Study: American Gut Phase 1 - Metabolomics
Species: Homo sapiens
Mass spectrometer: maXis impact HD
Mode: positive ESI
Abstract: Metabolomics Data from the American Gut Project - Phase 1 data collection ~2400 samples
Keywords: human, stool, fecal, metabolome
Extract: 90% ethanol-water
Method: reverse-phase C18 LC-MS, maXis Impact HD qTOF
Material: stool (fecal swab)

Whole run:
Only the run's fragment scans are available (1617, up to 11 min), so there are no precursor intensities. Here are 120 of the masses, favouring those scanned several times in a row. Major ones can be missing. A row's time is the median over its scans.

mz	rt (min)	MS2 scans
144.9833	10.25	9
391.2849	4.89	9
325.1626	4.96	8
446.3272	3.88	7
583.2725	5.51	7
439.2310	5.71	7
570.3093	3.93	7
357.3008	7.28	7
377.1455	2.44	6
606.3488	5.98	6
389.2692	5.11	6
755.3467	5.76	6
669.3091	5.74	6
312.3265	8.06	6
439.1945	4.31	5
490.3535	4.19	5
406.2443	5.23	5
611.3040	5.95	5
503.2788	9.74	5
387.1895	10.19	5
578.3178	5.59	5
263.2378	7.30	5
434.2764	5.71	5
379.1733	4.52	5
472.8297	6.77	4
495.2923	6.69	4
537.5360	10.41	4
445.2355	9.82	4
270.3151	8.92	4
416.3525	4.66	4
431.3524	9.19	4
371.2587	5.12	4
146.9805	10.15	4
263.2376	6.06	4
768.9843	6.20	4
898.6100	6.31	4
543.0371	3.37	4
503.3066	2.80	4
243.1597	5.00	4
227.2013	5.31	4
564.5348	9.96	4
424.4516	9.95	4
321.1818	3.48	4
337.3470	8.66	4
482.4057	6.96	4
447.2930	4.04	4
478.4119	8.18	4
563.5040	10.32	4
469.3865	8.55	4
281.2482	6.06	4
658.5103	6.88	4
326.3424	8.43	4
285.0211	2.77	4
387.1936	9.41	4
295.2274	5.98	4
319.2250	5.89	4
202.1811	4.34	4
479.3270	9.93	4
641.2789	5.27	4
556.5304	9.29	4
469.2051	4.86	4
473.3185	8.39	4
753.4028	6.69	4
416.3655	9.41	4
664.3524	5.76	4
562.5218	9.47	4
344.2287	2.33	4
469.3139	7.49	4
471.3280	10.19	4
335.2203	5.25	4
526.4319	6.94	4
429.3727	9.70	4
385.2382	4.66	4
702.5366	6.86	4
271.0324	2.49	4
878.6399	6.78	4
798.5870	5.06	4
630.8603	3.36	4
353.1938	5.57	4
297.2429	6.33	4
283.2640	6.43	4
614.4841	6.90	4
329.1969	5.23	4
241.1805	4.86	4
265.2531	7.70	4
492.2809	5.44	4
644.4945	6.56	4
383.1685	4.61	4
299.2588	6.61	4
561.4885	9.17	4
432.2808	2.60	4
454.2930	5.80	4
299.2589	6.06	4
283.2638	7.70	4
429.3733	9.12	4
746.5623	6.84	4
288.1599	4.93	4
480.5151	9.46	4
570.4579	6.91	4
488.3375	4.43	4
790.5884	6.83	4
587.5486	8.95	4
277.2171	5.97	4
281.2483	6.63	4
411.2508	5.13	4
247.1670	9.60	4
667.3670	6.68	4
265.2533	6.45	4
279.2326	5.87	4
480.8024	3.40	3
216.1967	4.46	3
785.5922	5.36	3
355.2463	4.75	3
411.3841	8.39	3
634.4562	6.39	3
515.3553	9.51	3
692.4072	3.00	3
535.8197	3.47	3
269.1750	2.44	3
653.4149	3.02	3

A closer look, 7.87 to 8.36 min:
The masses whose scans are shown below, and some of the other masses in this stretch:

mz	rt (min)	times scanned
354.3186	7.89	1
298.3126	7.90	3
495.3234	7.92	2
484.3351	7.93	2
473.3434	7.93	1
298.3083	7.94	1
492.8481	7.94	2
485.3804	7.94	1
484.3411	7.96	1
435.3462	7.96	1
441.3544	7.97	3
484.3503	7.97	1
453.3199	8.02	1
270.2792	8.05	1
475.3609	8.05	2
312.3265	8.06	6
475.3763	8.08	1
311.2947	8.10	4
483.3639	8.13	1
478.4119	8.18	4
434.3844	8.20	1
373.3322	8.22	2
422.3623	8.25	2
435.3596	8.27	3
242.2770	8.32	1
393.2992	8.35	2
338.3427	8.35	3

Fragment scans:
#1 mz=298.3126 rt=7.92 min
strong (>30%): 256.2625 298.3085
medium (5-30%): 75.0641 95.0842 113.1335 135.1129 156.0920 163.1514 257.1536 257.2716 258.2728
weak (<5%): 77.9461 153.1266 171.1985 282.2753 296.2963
Fragments with one fitting formula: 113.1335 C8H17+. Formula: undetermined. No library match.

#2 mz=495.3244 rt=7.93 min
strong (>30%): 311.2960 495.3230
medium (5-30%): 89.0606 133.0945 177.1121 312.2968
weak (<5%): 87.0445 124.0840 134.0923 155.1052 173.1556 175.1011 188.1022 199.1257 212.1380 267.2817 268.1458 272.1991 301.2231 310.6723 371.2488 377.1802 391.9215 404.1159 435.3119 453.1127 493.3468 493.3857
Fragments with one fitting formula: 173.1556 C10H21O2+, 89.0606 C4H9O2+, 87.0445 C4H7O2+. Formula: undetermined. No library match.

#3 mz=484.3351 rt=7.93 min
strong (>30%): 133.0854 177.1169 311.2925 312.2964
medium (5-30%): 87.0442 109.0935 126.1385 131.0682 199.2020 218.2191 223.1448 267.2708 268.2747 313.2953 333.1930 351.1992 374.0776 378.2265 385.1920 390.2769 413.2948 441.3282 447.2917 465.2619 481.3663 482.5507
Fragments with one fitting formula: 87.0442 C4H7O2+. Formula: undetermined. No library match.

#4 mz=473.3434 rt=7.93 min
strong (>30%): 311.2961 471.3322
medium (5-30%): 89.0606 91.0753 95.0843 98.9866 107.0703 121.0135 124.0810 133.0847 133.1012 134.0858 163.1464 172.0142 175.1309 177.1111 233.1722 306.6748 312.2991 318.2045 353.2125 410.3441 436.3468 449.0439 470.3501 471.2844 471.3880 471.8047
Fragments with one fitting formula: 107.0703 C4H11O3+, 91.0753 C4H11O2+, 89.0606 C4H9O2+. Formula: undetermined. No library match.

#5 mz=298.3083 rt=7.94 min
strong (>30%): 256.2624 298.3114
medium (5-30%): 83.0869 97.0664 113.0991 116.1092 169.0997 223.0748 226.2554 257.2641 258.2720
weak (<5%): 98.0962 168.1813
Precursor loses C3H6 to 256.2624. Fragments with one fitting formula: 83.0869 C6H11+. Formula: undetermined. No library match.

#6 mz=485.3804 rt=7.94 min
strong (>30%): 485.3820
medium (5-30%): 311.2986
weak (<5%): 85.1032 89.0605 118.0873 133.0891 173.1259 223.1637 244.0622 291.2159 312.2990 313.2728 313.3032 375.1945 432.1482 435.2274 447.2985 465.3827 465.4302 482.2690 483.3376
Best ion formula, uncertain: C26H54NaO6+. This ion alone may not settle the call.

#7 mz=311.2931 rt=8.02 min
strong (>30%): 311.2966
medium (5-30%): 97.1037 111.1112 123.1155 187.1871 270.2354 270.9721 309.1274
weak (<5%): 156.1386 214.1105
Best ion formula, uncertain: C20H39O2+. This scan alone may not settle the call.

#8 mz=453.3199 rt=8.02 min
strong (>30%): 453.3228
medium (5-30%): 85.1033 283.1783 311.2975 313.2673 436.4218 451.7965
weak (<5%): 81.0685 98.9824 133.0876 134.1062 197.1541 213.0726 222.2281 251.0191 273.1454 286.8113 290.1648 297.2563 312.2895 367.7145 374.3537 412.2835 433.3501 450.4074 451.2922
Best ion formula, uncertain: C26H45O6+. This scan alone may not settle the call.

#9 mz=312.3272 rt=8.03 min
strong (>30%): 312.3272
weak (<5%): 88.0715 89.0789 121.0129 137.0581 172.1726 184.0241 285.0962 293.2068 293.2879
The ion is C20H42NO+. This scan alone may not settle the call.

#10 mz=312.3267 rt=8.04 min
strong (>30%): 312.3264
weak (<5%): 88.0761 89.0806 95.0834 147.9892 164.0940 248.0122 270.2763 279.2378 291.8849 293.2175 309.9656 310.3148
Best ion formula, uncertain: C20H42NO+.

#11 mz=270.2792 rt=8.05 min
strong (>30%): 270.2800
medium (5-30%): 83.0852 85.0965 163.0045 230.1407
Best ion formula, uncertain: C17H36NO+.

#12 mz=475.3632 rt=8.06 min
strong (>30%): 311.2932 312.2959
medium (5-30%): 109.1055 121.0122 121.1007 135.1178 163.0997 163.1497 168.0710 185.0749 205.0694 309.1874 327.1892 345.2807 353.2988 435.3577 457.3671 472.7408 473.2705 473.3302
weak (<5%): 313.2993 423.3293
Best ion formula, uncertain: C26H51O7+. This scan alone may not settle the call.

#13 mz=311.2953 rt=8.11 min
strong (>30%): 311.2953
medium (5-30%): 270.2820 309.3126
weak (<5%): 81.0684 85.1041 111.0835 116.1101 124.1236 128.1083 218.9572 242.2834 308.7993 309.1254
The ion is C20H39O2+. This scan alone may not settle the call.

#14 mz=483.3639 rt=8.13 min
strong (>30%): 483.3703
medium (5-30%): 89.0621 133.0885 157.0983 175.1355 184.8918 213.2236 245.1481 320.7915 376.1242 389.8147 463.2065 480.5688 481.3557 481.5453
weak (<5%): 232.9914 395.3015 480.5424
Best ion formula, uncertain: C26H52NaO6+. This ion alone may not settle the call.

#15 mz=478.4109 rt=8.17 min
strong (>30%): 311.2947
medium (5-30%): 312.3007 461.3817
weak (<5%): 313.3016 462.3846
The ion is C26H56NO6+. Much of the strong signal is not assigned to this ion.

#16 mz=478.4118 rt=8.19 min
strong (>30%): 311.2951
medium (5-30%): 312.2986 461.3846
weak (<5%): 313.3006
The ion is C26H56NO6+. Much of the strong signal is not assigned to this ion.

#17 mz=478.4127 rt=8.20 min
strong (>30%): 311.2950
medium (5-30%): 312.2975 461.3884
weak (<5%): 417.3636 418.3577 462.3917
The ion is C26H56NO6+. Much of the strong signal is not assigned to this ion.

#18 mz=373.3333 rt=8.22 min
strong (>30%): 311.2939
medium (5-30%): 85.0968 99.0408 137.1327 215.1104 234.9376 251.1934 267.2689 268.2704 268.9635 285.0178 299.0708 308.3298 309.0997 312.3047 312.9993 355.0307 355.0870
Best ion formula, uncertain: C22H45O4+. This scan alone may not settle the call.

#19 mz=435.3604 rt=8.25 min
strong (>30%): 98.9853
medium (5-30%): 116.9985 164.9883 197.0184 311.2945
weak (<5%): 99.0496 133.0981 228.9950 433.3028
Tentatively Tris(2-ethylhexyl)phosphate, CCCCC(CC)COP(=O)(OCC(CC)CCCC)OCC(CC)CCCC (C24H51O4P, [M+H]+). Class: Organic phosphoric acids and derivatives. This scan alone may not settle the call.
Peak formulas, by exact mass: 98.9853: H4O4P+
Chance of each structure for C24H51O4P [M+H]+: Tris(2-ethylhexyl)phosphate, CCCCC(CC)COP(=O)(OCC(CC)CCCC)OCC(CC)CCCC (0.53); trioctyl phosphate, CCCCCCCCOP(=O)(OCCCCCCCC)OCCCCCCCC (0.06); other (0.41)

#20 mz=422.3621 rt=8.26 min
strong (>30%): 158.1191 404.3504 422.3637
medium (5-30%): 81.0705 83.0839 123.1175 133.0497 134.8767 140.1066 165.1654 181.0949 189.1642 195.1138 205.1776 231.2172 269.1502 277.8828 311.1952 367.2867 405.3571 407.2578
Best ion formula, uncertain: C26H48NO3+. This scan alone may not settle the call.

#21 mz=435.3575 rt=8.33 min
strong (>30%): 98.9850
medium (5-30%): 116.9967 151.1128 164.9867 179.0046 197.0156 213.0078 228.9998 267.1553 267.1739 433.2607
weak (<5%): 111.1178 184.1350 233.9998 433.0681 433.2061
Best ion formula, uncertain: C24H52O4P+.
Peak formulas, by exact mass: 98.9850: H4O4P+; 111.1178: C8H15+; 151.1128: C10H15O+; 267.1739: C12H28O4P+
Chance of each structure for C24H51O4P [M+H]+: trioctyl phosphate, CCCCCCCCOP(=O)(OCCCCCCCC)OCCCCCCCC (0.21); Tris(2-ethylhexyl)phosphate, CCCCC(CC)COP(=O)(OCC(CC)CCCC)OCC(CC)CCCC (0.14); other (0.65)

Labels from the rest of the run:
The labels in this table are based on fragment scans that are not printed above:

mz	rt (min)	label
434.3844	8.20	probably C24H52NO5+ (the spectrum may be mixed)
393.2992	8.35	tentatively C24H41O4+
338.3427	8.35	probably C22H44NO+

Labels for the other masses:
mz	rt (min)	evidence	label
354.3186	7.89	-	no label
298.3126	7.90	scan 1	no label
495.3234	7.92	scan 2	no label
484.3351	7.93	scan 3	no label
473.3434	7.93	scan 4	no label
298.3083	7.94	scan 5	no label
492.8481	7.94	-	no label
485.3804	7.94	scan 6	tentatively C26H54NaO6+
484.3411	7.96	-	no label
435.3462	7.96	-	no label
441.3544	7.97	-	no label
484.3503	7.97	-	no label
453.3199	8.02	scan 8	tentatively C26H45O6+
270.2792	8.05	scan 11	tentatively C17H36NO+
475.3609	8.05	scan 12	tentatively C26H51O7+
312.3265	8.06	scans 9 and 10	probably C20H42NO+
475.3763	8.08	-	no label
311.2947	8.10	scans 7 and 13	tentatively C20H39O2+
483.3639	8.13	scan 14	tentatively C26H52NaO6+
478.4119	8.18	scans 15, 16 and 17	probably C26H56NO6+ (the spectrum may be mixed)
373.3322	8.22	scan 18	tentatively C22H45O4+
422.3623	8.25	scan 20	tentatively C26H48NO3+
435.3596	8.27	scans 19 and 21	tentatively Tris(2-ethylhexyl)phosphate, C24H51O4P [M+H]+, usually a lab contaminant
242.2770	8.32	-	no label